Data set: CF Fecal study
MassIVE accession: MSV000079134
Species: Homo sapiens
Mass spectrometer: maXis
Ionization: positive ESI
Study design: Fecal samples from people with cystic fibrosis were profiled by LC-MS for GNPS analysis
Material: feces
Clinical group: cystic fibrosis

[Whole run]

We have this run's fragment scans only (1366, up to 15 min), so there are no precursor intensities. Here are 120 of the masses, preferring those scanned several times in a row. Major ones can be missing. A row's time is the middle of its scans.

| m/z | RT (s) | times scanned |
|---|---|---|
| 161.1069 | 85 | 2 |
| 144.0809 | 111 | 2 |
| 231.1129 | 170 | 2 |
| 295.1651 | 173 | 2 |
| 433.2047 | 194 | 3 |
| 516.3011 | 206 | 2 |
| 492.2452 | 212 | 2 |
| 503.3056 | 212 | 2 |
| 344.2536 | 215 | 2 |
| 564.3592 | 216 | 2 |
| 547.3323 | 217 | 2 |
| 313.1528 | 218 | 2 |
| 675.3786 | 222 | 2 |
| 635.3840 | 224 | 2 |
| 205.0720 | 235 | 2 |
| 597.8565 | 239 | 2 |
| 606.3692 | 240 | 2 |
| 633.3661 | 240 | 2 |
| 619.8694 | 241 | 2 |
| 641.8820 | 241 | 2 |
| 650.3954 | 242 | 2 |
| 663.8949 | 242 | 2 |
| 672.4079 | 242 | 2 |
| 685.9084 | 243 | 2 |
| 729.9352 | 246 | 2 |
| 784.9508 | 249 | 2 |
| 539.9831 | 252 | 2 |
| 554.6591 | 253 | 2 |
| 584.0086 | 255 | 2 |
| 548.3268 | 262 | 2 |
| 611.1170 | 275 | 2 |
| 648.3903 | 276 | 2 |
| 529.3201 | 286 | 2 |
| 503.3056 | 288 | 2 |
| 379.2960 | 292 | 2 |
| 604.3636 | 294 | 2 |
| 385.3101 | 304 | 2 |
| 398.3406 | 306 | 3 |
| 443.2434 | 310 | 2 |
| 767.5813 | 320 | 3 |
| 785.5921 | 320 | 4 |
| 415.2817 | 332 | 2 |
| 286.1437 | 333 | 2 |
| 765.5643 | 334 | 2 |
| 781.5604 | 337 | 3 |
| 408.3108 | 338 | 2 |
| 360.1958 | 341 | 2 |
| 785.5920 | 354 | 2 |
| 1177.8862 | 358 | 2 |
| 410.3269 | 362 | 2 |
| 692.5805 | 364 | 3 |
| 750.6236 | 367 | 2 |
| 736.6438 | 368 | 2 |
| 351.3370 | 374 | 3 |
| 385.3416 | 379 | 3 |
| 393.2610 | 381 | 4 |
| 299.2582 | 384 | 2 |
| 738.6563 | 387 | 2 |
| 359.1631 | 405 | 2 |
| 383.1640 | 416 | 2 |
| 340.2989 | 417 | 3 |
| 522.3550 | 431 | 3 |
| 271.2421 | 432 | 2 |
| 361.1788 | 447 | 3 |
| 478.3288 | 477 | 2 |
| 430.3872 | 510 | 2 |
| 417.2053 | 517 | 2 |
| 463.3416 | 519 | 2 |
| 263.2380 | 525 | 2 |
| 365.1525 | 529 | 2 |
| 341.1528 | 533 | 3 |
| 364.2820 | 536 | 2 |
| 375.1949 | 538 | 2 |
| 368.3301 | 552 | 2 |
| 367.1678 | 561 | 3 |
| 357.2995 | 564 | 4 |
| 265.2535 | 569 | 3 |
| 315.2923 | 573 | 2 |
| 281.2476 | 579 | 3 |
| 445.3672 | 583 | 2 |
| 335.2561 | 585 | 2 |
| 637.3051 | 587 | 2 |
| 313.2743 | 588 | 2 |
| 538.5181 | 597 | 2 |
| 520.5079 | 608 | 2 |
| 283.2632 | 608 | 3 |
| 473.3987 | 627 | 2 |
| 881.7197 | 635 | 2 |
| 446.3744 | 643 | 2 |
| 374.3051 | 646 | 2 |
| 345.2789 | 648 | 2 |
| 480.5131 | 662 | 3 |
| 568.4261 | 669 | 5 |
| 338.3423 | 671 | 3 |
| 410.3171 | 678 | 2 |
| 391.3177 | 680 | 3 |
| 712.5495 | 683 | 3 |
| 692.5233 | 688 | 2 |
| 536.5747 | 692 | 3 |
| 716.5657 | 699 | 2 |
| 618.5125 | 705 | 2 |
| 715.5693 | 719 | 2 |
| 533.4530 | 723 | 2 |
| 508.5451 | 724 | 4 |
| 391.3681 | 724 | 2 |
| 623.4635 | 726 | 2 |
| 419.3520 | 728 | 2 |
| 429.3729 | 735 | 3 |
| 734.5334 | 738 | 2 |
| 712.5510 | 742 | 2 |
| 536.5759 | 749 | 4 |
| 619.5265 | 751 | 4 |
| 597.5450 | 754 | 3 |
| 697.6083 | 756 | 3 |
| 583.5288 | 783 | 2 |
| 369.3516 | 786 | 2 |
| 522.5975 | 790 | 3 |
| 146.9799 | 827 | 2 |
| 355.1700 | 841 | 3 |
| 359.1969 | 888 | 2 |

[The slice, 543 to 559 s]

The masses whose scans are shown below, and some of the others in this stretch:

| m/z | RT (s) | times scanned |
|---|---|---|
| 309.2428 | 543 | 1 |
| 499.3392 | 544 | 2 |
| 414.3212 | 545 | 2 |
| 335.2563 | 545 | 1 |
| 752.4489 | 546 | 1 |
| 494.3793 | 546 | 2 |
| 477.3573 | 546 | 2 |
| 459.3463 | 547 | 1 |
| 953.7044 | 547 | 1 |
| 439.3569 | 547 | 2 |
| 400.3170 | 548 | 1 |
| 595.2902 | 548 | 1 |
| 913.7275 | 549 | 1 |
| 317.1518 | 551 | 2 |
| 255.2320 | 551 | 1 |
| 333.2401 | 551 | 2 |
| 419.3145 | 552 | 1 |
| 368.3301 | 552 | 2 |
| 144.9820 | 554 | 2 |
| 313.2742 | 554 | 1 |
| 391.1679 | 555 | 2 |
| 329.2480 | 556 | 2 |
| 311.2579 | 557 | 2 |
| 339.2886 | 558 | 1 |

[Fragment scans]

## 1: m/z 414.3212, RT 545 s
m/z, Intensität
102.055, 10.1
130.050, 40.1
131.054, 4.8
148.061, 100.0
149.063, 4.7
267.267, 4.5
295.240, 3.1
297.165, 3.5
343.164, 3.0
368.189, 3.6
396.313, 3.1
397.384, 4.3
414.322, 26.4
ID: [M+H]+ of C23H43NO5: Glu-C18:0, CCCCCCCCCCCCCCCCCC(=O)NC(CCC(=O)O)C(=O)O, or an isomer much like it. Class: Carboxylic acids and derivatives.
Assigned peaks: 102.055: C4H8NO2+ | 130.050: C5H8NO3+ | 148.061: C5H10NO4+ | 267.267: C18H35O+ | 414.322: C23H44NO5+ (precursor)

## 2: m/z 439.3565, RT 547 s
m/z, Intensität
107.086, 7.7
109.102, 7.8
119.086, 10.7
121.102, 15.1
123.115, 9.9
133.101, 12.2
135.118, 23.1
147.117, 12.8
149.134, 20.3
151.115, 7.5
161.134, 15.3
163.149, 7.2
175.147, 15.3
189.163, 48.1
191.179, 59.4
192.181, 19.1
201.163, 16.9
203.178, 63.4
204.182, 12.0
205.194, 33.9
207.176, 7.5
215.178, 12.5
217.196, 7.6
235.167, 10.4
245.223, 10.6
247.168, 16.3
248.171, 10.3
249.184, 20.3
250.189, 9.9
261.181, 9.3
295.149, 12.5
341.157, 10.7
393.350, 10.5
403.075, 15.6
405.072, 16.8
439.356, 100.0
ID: Composition C30H47O2+; not identified further. Class: Prenol lipids.
Assigned peaks: 107.086: C8H11+ | 119.086: C9H11+ | 133.101: C10H13+ | 135.118: C10H15+ | 147.117: C11H15+ | 163.149: C12H19+ | 175.147: C13H19+ | 189.163: C14H21+ | 191.179: C14H23+ | 201.163: C15H21+ | 203.178: C15H23+ | 205.194: C15H25+ | 215.178: C16H23+ | 217.196: C16H25+ | 247.168: C16H23O2+ | 249.184: C16H25O2+ | 393.350: C29H45+ | 439.356: C30H47O2+ (precursor)

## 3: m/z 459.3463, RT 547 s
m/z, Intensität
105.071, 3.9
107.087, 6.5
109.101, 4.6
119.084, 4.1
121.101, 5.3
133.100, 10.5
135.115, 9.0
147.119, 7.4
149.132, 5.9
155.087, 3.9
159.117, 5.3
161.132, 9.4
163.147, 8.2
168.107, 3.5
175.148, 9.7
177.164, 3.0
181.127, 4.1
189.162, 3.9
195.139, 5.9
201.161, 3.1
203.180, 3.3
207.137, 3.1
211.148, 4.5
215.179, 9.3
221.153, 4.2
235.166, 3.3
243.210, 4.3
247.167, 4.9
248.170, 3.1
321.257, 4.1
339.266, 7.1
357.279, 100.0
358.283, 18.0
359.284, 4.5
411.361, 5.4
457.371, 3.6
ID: Tentative composition C29H47O4+. Class: Steroids and steroid derivatives.
Assigned peaks: 109.101: C8H13+ | 121.101: C9H13+ | 133.100: C10H13+ | 149.132: C11H17+ | 159.117: C12H15+ | 161.132: C12H17+ | 175.148: C13H19+ | 211.148: C16H19+ | 215.179: C16H23+ | 221.153: C14H21O2+ | 243.210: C18H27+ | 247.167: C16H23O2+ | 339.266: C24H35O+ | 357.279: C24H37O2+

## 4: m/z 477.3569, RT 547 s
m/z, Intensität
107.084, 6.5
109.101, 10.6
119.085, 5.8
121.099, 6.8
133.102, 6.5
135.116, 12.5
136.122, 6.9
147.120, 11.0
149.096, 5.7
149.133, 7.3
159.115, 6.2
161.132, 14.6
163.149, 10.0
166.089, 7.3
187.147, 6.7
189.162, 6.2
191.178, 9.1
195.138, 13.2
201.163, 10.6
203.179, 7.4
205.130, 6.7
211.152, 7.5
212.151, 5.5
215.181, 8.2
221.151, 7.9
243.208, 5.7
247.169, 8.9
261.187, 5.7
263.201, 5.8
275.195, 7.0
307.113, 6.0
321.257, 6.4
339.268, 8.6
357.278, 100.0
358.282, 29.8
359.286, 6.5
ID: Ion C29H49O5+, likely [M+H]+ of C29H48O5; structure open. Class: Steroids and steroid derivatives.
Structure candidates for C29H48O5 [M+H]+, most likely first: CC(C)CC(=O)OC1CCC2(C)C(CCC3C2CC(O)C2(C)C(C(C)CCC(=O)O)CCC32)C1 (in silico): 0.07 | CC(CCC(=O)O)C1CCC2C3CCC4CC(OC(=O)C(C)(C)C)CCC4(C)C3CC(O)C12C: 0.06 | CC(CCC(=O)OC1CCCCO1)C1CCC2C3CCC4CC(O)CCC4(C)C3CC(O)C12C: 0.05 | CCC(C)C(=O)OC1CCC2(C)C(CCC3C2CC(O)C2(C)C(C(C)CCC(=O)O)CCC32)C1 (in silico): 0.03 | something else: 0.79
Assigned peaks: 109.101: C8H13+ | 119.085: C9H11+ | 133.102: C10H13+ | 135.116: C10H15+ | 149.096: C10H13O+ | 149.133: C11H17+ | 161.132: C12H17+ | 163.149: C12H19+ | 195.138: C12H19O2+ | 201.163: C15H21+ | 203.179: C15H23+ | 247.169: C16H23O2+ | 263.201: C17H27O2+ | 357.278: C24H37O2+

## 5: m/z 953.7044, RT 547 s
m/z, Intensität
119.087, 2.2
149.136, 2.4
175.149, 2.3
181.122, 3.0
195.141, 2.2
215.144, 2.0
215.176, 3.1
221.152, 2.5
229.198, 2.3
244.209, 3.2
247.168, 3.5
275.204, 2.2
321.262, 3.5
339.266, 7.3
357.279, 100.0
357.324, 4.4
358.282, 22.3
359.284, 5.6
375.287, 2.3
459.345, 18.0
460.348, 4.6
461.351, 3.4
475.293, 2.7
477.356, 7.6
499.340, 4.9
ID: Elutes with scan 4, and together they fit one molecule, C29H48O5, as [M+H]+ there and [2M+H]+ here. So this ion is probably C58H97O10+.
Assigned peaks: 339.266: C24H35O+ | 357.279: C24H37O2+ | 459.345: C29H47O4+ | 477.356: C29H49O5+ | 499.340: C31H47O5+

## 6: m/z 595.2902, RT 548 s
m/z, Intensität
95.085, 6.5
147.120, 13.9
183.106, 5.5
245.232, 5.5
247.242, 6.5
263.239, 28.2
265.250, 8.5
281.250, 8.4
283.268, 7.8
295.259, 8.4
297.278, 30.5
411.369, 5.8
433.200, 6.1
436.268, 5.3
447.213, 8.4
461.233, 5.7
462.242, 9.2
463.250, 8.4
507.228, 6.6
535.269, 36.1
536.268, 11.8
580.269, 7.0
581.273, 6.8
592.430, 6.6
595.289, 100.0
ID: Precursor loses C2H4O2 to 535.269, C5H8O4 to 463.250. Low-mass fragments fit 95.085 C7H11+. Formula: undetermined. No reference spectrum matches.

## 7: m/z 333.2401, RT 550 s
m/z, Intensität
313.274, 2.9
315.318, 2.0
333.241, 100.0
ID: Composition C19H34NaO3+; not identified further. This ion alone may not settle the call.

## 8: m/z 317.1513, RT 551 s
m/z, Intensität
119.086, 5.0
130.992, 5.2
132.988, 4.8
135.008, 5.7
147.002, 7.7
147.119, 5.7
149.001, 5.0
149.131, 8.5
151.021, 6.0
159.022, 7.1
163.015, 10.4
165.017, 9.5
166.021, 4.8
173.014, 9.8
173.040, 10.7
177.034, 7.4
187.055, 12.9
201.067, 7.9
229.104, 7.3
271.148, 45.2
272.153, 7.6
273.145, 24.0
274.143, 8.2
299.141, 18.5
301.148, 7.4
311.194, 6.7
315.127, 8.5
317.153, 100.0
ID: Precursor loses H2O to 299.141. Low-mass fragments fit 119.086 C9H11+. Formula: undetermined. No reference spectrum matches.

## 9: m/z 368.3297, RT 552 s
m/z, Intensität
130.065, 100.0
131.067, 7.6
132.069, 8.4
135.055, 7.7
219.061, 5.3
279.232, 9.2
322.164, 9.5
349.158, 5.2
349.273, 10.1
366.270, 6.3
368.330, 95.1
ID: Low-mass fragments fit 130.065 C9H8N+. Commonly read as 130.065 (indole methylene), though other structures fit. Ranked ion formulas (unconfirmed): C26H42N+ 0.10. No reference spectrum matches.

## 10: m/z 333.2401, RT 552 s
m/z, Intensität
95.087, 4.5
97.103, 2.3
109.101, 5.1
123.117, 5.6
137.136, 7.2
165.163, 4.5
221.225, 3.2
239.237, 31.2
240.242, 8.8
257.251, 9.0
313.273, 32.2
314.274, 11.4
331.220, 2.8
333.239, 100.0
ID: Composition C19H34NaO3+; not identified further. This ion alone may not settle the call.

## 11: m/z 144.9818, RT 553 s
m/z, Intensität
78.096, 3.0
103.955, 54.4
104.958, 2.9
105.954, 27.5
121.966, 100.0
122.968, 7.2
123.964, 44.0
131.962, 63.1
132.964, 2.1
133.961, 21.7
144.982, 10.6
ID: Reads as inorganic or metal-containing ion.

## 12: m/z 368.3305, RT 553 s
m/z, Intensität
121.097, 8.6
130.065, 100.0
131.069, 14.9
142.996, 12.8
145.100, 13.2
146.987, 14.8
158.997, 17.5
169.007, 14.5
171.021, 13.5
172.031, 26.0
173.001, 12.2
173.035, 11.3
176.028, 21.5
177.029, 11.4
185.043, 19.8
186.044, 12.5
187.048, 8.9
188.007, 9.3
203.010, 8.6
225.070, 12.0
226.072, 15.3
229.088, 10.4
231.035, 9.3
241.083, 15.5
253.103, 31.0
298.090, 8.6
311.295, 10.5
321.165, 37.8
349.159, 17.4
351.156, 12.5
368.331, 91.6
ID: Low-mass fragments fit 130.065 C9H8N+, 121.097 C4H13N2O2+. Commonly read as 130.065 (indole methylene), though other structures fit. Formula: undetermined. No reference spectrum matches.

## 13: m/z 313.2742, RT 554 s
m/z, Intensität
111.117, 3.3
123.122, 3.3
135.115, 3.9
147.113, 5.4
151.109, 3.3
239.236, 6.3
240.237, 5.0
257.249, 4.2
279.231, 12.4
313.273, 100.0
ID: Composition C19H37O3+; not identified further.

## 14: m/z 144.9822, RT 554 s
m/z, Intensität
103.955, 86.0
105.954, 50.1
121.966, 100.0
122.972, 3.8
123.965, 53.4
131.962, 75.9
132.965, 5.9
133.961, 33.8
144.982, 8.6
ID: Reads as inorganic or metal-containing ion.

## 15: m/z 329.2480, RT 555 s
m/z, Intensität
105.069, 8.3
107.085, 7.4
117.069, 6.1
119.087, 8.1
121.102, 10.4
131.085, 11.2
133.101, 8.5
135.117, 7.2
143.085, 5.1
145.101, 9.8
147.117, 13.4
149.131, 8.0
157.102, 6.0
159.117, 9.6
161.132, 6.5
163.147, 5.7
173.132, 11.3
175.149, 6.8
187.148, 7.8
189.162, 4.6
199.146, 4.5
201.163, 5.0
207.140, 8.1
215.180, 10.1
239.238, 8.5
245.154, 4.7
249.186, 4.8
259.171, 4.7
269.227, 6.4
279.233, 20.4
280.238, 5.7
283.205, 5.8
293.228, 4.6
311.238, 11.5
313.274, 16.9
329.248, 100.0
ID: Composition C22H33O2+; not identified further.
Assigned peaks: 105.069: C8H9+ | 107.085: C8H11+ | 117.069: C9H9+ | 121.102: C9H13+ | 131.085: C10H11+ | 133.101: C10H13+ | 135.117: C10H15+ | 143.085: C11H11+ | 145.101: C11H13+ | 147.117: C11H15+ | 157.102: C12H13+ | 159.117: C12H15+ | 161.132: C12H17+ | 173.132: C13H17+ | 175.149: C13H19+ | 187.148: C14H19+ | 201.163: C15H21+ | 215.180: C16H23+ | 245.154: C16H21O2+ | 249.186: C16H25O2+ | 269.227: C20H29+ | 279.233: C18H31O2+ | 283.205: C20H27O+ | 293.228: C22H29+ | 311.238: C22H31O+ | 329.248: C22H33O2+ (precursor)

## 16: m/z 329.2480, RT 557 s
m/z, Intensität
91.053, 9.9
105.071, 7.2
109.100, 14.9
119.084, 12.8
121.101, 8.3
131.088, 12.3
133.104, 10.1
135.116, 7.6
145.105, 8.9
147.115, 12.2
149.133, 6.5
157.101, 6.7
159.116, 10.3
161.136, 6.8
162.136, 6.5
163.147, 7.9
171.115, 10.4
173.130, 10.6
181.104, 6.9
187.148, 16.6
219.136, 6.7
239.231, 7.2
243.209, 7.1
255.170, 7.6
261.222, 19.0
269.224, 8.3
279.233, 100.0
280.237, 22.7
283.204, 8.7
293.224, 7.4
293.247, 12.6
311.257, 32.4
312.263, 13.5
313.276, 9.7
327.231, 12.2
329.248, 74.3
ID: Tentative composition C22H33O2+.

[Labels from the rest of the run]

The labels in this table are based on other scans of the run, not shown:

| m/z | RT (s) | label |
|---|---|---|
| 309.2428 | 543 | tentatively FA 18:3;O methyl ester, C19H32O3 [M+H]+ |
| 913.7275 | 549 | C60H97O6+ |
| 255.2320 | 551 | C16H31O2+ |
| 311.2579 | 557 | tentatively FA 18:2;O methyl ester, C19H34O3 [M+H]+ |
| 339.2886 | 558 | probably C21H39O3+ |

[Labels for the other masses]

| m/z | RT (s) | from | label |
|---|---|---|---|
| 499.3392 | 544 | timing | probably [M+Na]+ of the molecule that gives 477.3573 (C29H48O5) |
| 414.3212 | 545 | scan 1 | Glu-C18:0 or an isomer, C23H43NO5 [M+H]+ |
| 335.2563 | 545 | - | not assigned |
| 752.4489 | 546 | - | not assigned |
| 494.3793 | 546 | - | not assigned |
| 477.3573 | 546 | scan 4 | probably C29H48O5 [M+H]+ |
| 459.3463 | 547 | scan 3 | tentatively C29H47O4+ |
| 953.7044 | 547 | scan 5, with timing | probably [2M+H]+ of the molecule that gives 477.3573 (C29H48O5) |
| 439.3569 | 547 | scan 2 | C30H47O2+ |
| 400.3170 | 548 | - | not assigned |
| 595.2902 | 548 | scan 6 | not assigned |
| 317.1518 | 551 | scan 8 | not assigned |
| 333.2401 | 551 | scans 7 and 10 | probably C19H34NaO3+ |
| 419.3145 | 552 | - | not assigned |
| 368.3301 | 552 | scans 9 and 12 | not assigned |
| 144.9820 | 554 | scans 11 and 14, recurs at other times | probably an inorganic or metal-containing ion (perhaps background, or a peak's tail) |
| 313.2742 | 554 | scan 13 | probably C19H37O3+ |
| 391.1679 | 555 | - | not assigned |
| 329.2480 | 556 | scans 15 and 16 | C22H33O2+ |

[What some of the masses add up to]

- At 546 s, 3 masses probably come from one molecule, C29H48O5: 477.3573 [M+H]+, 499.3392 [M+Na]+ and 953.7044 [2M+H]+.